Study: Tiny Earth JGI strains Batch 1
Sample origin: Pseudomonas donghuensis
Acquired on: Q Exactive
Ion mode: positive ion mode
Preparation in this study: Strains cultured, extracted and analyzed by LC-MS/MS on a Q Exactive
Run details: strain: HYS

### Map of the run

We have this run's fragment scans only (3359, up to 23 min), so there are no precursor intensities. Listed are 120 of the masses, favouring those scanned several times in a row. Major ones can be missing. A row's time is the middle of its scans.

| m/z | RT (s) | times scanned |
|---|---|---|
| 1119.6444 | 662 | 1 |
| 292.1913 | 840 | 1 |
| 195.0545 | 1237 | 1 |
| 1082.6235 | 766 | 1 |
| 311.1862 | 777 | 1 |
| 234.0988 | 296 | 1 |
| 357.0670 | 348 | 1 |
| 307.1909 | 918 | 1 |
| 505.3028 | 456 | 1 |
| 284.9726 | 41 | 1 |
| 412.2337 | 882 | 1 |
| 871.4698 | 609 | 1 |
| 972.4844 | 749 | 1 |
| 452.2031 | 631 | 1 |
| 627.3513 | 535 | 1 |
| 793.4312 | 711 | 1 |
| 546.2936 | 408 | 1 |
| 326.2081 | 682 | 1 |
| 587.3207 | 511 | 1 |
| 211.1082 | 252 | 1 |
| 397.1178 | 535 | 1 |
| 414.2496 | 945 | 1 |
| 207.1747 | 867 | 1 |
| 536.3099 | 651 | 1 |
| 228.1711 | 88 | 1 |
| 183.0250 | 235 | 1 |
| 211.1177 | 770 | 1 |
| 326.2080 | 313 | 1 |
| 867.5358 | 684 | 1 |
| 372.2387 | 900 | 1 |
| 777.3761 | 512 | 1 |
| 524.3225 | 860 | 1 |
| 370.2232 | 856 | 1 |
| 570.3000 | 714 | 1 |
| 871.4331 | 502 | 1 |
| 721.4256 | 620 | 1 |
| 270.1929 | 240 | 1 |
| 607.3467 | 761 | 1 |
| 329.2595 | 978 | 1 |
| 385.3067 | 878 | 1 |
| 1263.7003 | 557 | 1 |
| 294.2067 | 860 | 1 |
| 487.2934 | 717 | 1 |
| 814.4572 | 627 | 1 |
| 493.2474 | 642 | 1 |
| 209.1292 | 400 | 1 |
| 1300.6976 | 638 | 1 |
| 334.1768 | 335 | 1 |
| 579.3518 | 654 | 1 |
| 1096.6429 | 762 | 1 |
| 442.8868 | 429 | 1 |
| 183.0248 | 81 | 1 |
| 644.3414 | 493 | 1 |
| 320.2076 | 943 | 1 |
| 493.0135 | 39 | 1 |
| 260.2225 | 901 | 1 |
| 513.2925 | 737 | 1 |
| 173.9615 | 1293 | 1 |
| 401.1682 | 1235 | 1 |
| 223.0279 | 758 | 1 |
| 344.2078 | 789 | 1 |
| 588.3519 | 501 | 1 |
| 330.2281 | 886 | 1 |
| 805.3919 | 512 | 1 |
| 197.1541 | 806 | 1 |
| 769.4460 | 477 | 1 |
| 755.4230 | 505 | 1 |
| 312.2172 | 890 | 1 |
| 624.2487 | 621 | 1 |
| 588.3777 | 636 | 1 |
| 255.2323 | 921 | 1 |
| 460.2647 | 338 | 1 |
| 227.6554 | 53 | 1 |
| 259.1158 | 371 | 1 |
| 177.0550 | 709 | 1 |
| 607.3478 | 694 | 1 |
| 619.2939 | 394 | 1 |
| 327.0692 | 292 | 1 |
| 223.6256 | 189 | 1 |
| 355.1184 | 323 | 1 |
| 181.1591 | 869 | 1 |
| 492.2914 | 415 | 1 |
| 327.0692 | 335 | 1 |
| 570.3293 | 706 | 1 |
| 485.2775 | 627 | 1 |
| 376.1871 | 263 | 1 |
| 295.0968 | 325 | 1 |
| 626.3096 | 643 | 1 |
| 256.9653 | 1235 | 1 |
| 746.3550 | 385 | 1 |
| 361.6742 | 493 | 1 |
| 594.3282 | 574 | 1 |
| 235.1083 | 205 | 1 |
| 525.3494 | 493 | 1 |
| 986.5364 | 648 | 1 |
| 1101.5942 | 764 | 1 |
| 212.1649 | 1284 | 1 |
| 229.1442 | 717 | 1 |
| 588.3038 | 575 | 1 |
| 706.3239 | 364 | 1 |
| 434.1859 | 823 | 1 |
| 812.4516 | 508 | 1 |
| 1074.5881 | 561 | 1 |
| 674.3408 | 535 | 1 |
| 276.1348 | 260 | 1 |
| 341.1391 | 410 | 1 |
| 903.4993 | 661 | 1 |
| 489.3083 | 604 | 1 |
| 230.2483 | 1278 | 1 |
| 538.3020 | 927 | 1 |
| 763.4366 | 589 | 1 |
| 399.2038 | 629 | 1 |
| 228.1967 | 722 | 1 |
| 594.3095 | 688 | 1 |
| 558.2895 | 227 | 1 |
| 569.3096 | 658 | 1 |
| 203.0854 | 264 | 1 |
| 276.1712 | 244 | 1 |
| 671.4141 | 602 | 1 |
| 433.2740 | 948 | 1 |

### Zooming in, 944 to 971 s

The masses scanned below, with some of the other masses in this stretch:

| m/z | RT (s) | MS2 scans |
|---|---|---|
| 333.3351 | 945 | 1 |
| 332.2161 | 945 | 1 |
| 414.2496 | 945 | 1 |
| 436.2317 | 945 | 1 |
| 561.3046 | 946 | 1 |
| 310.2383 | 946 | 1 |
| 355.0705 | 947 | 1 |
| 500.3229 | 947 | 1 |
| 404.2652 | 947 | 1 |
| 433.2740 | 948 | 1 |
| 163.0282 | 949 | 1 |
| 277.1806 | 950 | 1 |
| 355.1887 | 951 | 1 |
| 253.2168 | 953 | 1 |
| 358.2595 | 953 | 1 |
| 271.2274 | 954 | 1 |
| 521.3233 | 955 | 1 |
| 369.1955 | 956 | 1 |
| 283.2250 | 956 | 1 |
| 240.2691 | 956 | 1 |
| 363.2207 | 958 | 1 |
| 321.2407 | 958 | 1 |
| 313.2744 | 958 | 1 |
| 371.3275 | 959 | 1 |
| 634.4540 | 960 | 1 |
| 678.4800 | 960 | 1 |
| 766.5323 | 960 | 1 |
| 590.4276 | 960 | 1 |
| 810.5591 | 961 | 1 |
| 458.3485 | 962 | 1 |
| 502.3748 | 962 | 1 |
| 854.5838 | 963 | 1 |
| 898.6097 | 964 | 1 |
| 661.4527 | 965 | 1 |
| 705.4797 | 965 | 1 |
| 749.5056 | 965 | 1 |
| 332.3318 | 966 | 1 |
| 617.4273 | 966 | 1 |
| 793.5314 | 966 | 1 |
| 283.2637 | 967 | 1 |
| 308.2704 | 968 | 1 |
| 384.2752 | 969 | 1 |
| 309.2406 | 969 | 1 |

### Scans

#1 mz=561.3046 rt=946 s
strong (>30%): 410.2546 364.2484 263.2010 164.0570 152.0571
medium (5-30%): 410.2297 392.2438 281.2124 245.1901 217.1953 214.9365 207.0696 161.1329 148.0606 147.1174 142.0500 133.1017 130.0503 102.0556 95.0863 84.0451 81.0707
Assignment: Fragments with one fitting formula: 164.0570 C6H6N5O+, 161.1329 C12H17+, 148.0606 C5H10NO4+, 147.1174 C11H15+, 142.0500 C6H8NO3+, 133.1017 C10H13+, 130.0503 C5H8NO3+, 102.0556 C4H8NO2+, 95.0863 C7H11+, 84.0451 C4H6NO+. Often a marker: 84.0451 (glutamate or glutamine fragment); isomers are possible. Formula candidates: C27H41N6O7+ 0.09.

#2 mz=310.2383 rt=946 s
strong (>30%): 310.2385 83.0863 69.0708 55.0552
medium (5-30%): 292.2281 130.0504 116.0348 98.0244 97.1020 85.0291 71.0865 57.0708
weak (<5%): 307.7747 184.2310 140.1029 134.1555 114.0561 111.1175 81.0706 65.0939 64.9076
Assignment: The ion is C18H32NO3+.
Peaks:
  55.0552: C4H7+
  57.0708: C4H9+
  69.0708: C5H9+
  71.0865: C5H11+
  81.0706: C6H9+
  83.0863: C6H11+
  85.0291: C4H5O2+
  97.1020: C7H13+
  98.0244: C4H4NO2+
  111.1175: C8H15+ (C10H17NO3 lost)
  116.0348: C4H6NO3+ (C14H26 lost)
  130.0504: C5H8NO3+ (C13H24 lost)
  292.2281: C18H30NO2+ (H2O lost)
  310.2385: precursor

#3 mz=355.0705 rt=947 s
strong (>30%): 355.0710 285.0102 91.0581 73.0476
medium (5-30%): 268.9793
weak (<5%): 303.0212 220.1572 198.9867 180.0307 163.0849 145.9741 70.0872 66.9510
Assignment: Likely siloxane background ion.

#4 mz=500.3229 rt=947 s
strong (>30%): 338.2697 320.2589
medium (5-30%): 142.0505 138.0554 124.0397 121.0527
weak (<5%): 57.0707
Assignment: Likely formula C26H45NO8 ([M+H]+, ion C26H46NO8+).
Peaks:
  124.0397: C6H6NO2+
  138.0554: C7H8NO2+
  142.0505: C6H8NO3+
  320.2589: C20H34NO2+ (C6H12O6 lost)
  338.2697: C20H36NO3+ (C6H10O5 lost)

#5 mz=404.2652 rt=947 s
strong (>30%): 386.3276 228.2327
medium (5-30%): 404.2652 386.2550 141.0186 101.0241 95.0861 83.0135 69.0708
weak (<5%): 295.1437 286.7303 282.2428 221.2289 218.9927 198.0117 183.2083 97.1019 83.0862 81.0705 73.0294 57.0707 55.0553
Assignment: Ion formula probably C20H38NO7+.
Peaks:
  55.0553: C4H7+
  69.0708: C5H9+
  83.0135: C4H3O2+
  95.0861: C7H11+
  101.0241: C4H5O3+
  141.0186: C6H5O4+
  228.2327: C14H30NO+ (C6H8O6 lost)
  282.2428: C17H32NO2+ (C3H6O5 lost)
  386.2550: C20H36NO6+ (H2O lost)
  404.2652: precursor

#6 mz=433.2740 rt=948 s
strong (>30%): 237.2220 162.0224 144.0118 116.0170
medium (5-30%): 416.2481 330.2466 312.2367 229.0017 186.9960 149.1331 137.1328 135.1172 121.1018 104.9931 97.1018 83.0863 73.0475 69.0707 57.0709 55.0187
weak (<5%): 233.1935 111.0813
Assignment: Ion formula probably C21H41N2O5S+.
Peaks:
  55.0187: C3H3O+
  57.0709: C4H9+
  69.0707: C5H9+
  83.0863: C6H11+
  97.1018: C7H13+
  111.0813: C7H11O+
  116.0170: C4H6NOS+
  121.1018: C9H13+
  135.1172: C10H15+
  137.1328: C10H17+
  144.0118: C5H6NO2S+
  149.1331: C11H17+
  162.0224: C5H8NO3S+
  233.1935: C13H29OS+
  237.2220: C16H29O+ (C5H12N2O4S lost)
  312.2367: C18H34NOS+ (C3H7NO4 lost)
  330.2466: C18H36NO2S+ (C3H5NO3 lost)
  416.2481: C21H38NO5S+ (NH3 lost)

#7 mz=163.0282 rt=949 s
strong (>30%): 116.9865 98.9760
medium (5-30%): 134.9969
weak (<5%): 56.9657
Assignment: Likely inorganic or metal-containing ion.

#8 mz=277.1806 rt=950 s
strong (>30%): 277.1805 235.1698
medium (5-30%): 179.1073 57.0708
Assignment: The ion is C17H25O3+. Possibly formed in the source.
Peaks:
  57.0708: C4H9+
  179.1073: C11H15O2+ (C6H10O lost)
  235.1698: C15H23O2+ (C2H2O lost)
  277.1805: precursor

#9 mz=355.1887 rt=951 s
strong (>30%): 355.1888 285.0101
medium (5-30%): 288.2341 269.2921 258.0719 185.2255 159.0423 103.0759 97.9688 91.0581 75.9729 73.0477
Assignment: Ion formula probably C20H28NaO4+.

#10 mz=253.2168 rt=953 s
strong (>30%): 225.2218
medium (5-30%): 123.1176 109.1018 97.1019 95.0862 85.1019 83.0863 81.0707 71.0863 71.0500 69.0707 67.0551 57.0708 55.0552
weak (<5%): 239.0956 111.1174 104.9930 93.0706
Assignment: The ion is C16H29O2+.
Peaks:
  55.0552: C4H7+ (C12H22O2 lost)
  57.0708: C4H9+ (C12H20O2 lost)
  67.0551: C5H7+ (C11H22O2 lost)
  69.0707: C5H9+ (C11H20O2 lost)
  71.0500: C4H7O+ (C12H22O lost)
  71.0863: C5H11+ (C11H18O2 lost)
  81.0707: C6H9+ (C10H20O2 lost)
  83.0863: C6H11+ (C10H18O2 lost)
  85.1019: C6H13+ (C10H16O2 lost)
  95.0862: C7H11+ (C9H18O2 lost)
  97.1019: C7H13+ (C9H16O2 lost)
  109.1018: C8H13+ (C8H16O2 lost)
  123.1176: C9H15+ (C7H14O2 lost)
  225.2218: C15H29O+ (CO lost)

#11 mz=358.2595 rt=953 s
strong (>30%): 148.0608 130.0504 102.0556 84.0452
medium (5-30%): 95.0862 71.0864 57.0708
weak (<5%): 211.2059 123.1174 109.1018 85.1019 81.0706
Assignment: Level 2: C19H35NO5 | [M+H]+ | OC(=O)C(CCC(=O)O)NC(=O)CCCCCCCCCCCCC The spectrum does not place double bonds or branches.
Peaks:
  81.0706: C6H9+
  84.0452: C4H6NO+
  85.1019: C6H13+
  95.0862: C7H11+
  102.0556: C4H8NO2+
  109.1018: C8H13+
  123.1174: C9H15+
  130.0504: C5H8NO3+
  148.0608: C5H10NO4+
  211.2059: C14H27O+ (C5H9NO4 lost)

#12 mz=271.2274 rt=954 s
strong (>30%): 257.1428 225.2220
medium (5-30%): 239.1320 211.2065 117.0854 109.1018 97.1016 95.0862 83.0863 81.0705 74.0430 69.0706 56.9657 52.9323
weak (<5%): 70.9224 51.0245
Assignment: Ion formula probably C16H31O3+. Much of the strong signal is not assigned to this ion.

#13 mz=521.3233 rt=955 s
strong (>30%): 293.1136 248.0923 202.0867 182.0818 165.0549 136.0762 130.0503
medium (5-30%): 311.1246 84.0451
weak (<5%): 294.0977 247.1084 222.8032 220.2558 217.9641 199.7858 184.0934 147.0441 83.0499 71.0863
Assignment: Likely formula C28H44N2O7 ([M+H]+, ion C28H45N2O7+). Likely class: Carboxylic acids and derivatives.
Peaks:
  84.0451: C4H6NO+
  130.0503: C5H8NO3+
  136.0762: C8H10NO+
  165.0549: C9H9O3+
  182.0818: C9H12NO3+
  202.0867: C12H12NO2+
  247.1084: C13H15N2O3+
  248.0923: C13H14NO4+
  293.1136: C14H17N2O5+
  294.0977: C14H16NO6+
  311.1246: C14H19N2O6+
Possible structures for C28H44N2O7 [M+H]+ (probability):
  0.18 CCCCCCCCCCCCCC(=O)NC(CCC(=O)NC(Cc1ccc(O)cc1)C(=O)O)C(=O)O (in silico)
  0.82 not listed

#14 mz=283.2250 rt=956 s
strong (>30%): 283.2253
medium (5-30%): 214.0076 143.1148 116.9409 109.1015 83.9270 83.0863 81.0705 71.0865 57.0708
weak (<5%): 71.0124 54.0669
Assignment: [M+Na]+ of C15H32O3; a weak lead is 2-(2-undecoxyethoxy)ethanol, CCCCCCCCCCCOCCOCCO or something close to it. Likely class: Organooxygen compounds. Another ion of the same compound would help confirm this.
Peaks:
  57.0708: C4H9+
  71.0865: C5H11+
  81.0705: C6H9+
  83.0863: C6H11+
  109.1015: C8H13+
  283.2253: precursor

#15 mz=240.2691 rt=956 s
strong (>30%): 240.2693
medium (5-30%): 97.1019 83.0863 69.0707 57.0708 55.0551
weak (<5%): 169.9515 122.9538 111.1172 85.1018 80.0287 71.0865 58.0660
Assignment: The ion is C16H34N+.
Peaks:
  55.0551: C4H7+ (C12H27N lost)
  57.0708: C4H9+ (C12H25N lost)
  58.0660: C3H8N+ (C13H26 lost)
  69.0707: C5H9+ (C11H25N lost)
  71.0865: C5H11+ (C11H23N lost)
  83.0863: C6H11+ (C10H23N lost)
  85.1018: C6H13+ (C10H21N lost)
  97.1019: C7H13+ (C9H21N lost)
  111.1172: C8H15+ (C8H19N lost)
  240.2693: precursor

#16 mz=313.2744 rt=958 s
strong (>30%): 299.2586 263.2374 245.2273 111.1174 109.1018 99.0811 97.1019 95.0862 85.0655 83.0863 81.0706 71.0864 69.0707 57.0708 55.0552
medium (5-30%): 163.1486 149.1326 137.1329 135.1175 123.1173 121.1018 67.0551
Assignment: The ion is C19H37O3+. Likely class: Fatty Acyls.
Peaks:
  55.0552: C4H7+
  57.0708: C4H9+
  67.0551: C5H7+
  69.0707: C5H9+
  71.0864: C5H11+
  81.0706: C6H9+
  83.0863: C6H11+
  85.0655: C5H9O+
  95.0862: C7H11+
  97.1019: C7H13+
  99.0811: C6H11O+
  109.1018: C8H13+
  111.1174: C8H15+
  121.1018: C9H13+
  123.1173: C9H15+ (C10H22O3 lost)
  135.1175: C10H15+
  137.1329: C10H17+ (C9H20O3 lost)
  149.1326: C11H17+
  163.1486: C12H19+
  245.2273: C18H29+
  263.2374: C18H31O+
  299.2586: C18H35O3+ (CH2 lost)

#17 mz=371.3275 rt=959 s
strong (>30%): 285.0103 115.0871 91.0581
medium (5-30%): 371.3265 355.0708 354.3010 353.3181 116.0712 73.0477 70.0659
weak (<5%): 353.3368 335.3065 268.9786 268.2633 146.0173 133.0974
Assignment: The ion is C21H43N2O3+.
Peaks:
  70.0659: C4H8N+
  115.0871: C5H11N2O+
  116.0712: C5H10NO2+
  353.3181: C21H41N2O2+ (H2O lost)
  354.3010: C21H40NO3+ (NH3 lost)
  371.3265: precursor

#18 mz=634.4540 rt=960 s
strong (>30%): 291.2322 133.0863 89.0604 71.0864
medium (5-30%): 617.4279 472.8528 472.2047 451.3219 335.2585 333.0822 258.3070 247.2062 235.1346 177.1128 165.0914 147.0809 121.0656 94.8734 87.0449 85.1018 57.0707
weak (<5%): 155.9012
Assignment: [M+NH4]+ of C33H60O10. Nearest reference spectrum Nonoxynol-9, CCCCCCCCCc1ccc(OCCOCCOCCOCCOCCOCCOCCOCCOCCO)cc1; the fit is partial, so an isomer is as likely.
Peaks:
  57.0707: C4H9+
  71.0864: C5H11+
  85.1018: C6H13+
  87.0449: C4H7O2+
  89.0604: C4H9O2+
  121.0656: C8H9O+
  133.0863: C6H13O3+
  147.0809: C10H11O+
  165.0914: C10H13O2+
  177.1128: C8H17O4+
  247.2062: C17H27O+
  291.2322: C19H31O2+
  335.2585: C21H35O3+
  617.4279: C33H61O10+ (NH3 lost)

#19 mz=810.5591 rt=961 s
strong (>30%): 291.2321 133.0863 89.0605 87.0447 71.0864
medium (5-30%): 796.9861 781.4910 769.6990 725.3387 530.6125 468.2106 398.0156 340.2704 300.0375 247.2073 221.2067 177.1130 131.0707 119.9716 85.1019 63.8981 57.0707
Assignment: Likely formula C41H76O14 ([M+NH4]+, ion C41H80NO14+).
Peaks:
  57.0707: C4H9+
  71.0864: C5H11+
  85.1019: C6H13+
  87.0447: C4H7O2+
  89.0605: C4H9O2+
  131.0707: C6H11O3+
  133.0863: C6H13O3+
  177.1130: C8H17O4+
  247.2073: C17H27O+
  291.2321: C19H31O2+
Possible structures for C41H76O14 [M+NH4]+ (probability):
  0.44 CCCCCCCCCc1ccc(OCCOCCOCCOCCOCCOCCOCCOCCOCCOCCOCCOCCOCCO)cc1
  0.04 CCCCCC(C)(CC)c1ccc(OCCOCCOCCOCCOCCOCCOCCOCCOCCOCCOCCOCCOCCO)cc1
  0.04 CCCCCCC(C)(C)c1ccc(OCCOCCOCCOCCOCCOCCOCCOCCOCCOCCOCCOCCOCCO)cc1
  0.03 CCC(C)CCC(CC)c1ccc(OCCOCCOCCOCCOCCOCCOCCOCCOCCOCCOCCOCCOCCO)cc1
  0.45 not listed

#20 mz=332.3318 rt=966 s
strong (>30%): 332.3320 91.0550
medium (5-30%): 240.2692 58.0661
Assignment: [M]+ of C23H42N: Benzyl-dimethyl-tetradecylammonium, CCCCCCCCCCCCCC[N+](C)(C)Cc1ccccc1, or an isomer much like it.
Peaks:
  58.0661: C3H8N+
  91.0550: C7H7+
  240.2692: C16H34N+ (C7H8 lost)
  332.3320: precursor

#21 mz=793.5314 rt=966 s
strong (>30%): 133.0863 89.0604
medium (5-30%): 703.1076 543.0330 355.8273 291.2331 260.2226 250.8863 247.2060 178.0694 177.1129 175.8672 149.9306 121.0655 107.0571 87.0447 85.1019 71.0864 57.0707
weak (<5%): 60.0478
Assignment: Comes out with scan 19, and together they fit one molecule, C41H76O14, as [M+NH4]+ there and [M+H]+ here. Likely CCCCCCCCCc1ccc(OCCOCCOCCOCCOCCOCCOCCOCCOCCOCCOCCOCCOCCO)cc1 (C41H76O14, [M+H]+).
Peaks:
  57.0707: C4H9+
  71.0864: C5H11+
  85.1019: C6H13+
  87.0447: C4H7O2+
  89.0604: C4H9O2+
  121.0655: C8H9O+
  133.0863: C6H13O3+
  177.1129: C8H17O4+
  247.2060: C17H27O+
  291.2331: C19H31O2+
Possible structures for C41H76O14 [M+H]+ (probability):
  0.73 CCCCCCCCCc1ccc(OCCOCCOCCOCCOCCOCCOCCOCCOCCOCCOCCOCCOCCO)cc1
  0.27 not listed

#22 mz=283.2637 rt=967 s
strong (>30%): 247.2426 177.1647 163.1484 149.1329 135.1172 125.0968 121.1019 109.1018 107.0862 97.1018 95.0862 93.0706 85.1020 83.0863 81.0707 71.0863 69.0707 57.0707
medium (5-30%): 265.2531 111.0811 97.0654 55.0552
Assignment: The ion is C18H35O2+.
Peaks:
  55.0552: C4H7+
  57.0707: C4H9+
  69.0707: C5H9+
  71.0863: C5H11+
  81.0707: C6H9+
  83.0863: C6H11+
  85.1020: C6H13+ (C12H22O2 lost)
  93.0706: C7H9+
  95.0862: C7H11+ (C11H24O2 lost)
  97.0654: C6H9O+ (C12H26O lost)
  97.1018: C7H13+ (C11H22O2 lost)
  107.0862: C8H11+
  109.1018: C8H13+ (C10H22O2 lost)
  111.0811: C7H11O+ (C11H24O lost)
  121.1019: C9H13+
  125.0968: C8H13O+ (C10H22O lost)
  135.1172: C10H15+
  149.1329: C11H17+
  247.2426: C18H31+ (2 H2O lost)
  265.2531: C18H33O+ (H2O lost)

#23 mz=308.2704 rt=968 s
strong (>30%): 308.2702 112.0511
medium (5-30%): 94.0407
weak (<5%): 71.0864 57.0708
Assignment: Likely formula C18H33N3O ([M+H]+, ion C18H34N3O+).
Peaks:
  94.0407: C4H4N3+
  112.0511: C4H6N3O+ (C14H28 lost)
  308.2702: precursor
Possible structures for C18H33N3O [M+H]+ (probability):
  0.15 CCCCCCCCCCCCCCn1ccnc1C=NO (in silico)
  0.85 not listed

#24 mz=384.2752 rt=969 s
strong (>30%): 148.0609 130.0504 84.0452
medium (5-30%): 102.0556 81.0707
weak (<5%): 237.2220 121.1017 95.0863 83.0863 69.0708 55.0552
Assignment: FA 16:1 amide of glutamic acid, C21H37NO5, [M+H]+ (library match).
Peaks:
  81.0707: C6H9+
  83.0863: C6H11+
  84.0452: C4H6NO+
  95.0863: C7H11+
  102.0556: C4H8NO2+
  121.1017: C9H13+
  130.0504: C5H8NO3+
  148.0609: C5H10NO4+
  237.2220: C16H29O+ (C5H9NO4 lost)

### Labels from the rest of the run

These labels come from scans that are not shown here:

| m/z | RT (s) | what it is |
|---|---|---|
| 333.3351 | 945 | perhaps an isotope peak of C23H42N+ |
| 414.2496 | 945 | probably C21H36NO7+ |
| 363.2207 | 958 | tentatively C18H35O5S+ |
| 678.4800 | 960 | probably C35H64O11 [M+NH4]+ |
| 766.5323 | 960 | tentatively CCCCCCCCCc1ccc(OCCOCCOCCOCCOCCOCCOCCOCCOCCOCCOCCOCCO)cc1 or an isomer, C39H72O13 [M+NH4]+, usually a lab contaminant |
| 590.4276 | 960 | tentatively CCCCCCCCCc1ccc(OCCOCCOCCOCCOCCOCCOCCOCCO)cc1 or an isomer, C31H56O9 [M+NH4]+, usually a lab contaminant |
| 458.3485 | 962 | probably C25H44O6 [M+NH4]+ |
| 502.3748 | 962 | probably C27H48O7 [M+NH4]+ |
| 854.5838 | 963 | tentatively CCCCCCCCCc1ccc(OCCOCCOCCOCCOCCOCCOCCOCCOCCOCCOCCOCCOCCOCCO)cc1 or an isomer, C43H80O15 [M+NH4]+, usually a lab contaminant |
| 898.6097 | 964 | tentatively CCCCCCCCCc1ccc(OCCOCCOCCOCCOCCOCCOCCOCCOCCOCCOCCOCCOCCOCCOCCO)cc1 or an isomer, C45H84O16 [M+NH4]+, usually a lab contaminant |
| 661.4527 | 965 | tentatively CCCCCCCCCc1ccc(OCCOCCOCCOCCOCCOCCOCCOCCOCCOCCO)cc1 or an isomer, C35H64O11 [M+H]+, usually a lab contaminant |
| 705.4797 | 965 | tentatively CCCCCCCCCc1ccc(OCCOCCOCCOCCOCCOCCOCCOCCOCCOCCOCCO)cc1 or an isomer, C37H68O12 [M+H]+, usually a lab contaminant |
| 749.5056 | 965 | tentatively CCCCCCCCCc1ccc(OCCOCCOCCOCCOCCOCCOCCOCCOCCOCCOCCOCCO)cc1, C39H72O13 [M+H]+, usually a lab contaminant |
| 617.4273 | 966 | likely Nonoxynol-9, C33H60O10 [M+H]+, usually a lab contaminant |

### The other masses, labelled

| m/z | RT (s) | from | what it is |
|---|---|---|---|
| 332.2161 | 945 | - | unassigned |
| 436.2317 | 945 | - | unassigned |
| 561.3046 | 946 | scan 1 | unassigned |
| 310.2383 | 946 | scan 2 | C18H32NO3+ |
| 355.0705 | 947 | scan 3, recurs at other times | probably a siloxane background ion (perhaps background, or a peak's tail) |
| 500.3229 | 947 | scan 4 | probably C26H45NO8 [M+H]+ |
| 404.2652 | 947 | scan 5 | tentatively C20H38NO7+ |
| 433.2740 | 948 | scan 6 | tentatively C21H41N2O5S+ |
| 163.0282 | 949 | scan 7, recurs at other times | probably an inorganic or metal-containing ion (perhaps background, or a peak's tail) |
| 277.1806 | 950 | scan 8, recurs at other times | C17H25O3+ (perhaps background, or a peak's tail) |
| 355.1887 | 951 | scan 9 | tentatively C20H28NaO4+ |
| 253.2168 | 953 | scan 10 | C16H29O2+ |
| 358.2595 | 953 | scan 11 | putatively CCCCCCCCCCCCCC(=O)NC(CCC(=O)O)C(=O)O or an isomer, C19H35NO5 [M+H]+ |
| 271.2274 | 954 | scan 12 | tentatively C16H31O3+ (the spectrum may be mixed) |
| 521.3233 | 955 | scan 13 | probably C28H44N2O7 [M+H]+ |
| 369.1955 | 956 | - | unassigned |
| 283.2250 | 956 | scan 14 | tentatively 2-(2-undecoxyethoxy)ethanol or an isomer, C15H32O3 [M+Na]+, usually a lab contaminant |
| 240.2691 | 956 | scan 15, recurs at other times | C16H34N+ (perhaps background, or a peak's tail) |
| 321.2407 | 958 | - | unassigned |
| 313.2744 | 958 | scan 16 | C19H37O3+ |
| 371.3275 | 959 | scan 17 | C21H43N2O3+ |
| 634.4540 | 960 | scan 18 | tentatively Nonoxynol-9 or an isomer, C33H60O10 [M+NH4]+, usually a lab contaminant |
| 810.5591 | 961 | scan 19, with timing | probably [M+NH4]+ of the molecule that gives 793.5314 (C41H76O14), usually a lab contaminant |
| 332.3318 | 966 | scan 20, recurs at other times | Benzyl-dimethyl-tetradecylammonium or an isomer, C23H42N [M]+, usually a lab contaminant (perhaps background, or a peak's tail) |
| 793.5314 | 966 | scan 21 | likely CCCCCCCCCc1ccc(OCCOCCOCCOCCOCCOCCOCCOCCOCCOCCOCCOCCOCCO)cc1, C41H76O14 [M+H]+, usually a lab contaminant |
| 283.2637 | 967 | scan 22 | C18H35O2+ |
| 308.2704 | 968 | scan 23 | probably C18H33N3O [M+H]+ |
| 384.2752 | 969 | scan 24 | putatively FA 16:1 amide of glutamic acid, C21H37NO5 [M+H]+ |
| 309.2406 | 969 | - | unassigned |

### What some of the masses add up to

- At 966 s, 2 masses probably come from one molecule, likely CCCCCCCCCc1ccc(OCCOCCOCCOCCOCCOCCOCCOCCOCCOCCOCCOCCOCCO)cc1 (C41H76O14), usually a lab contaminant: 793.5314 [M+H]+ and 810.5591 [M+NH4]+.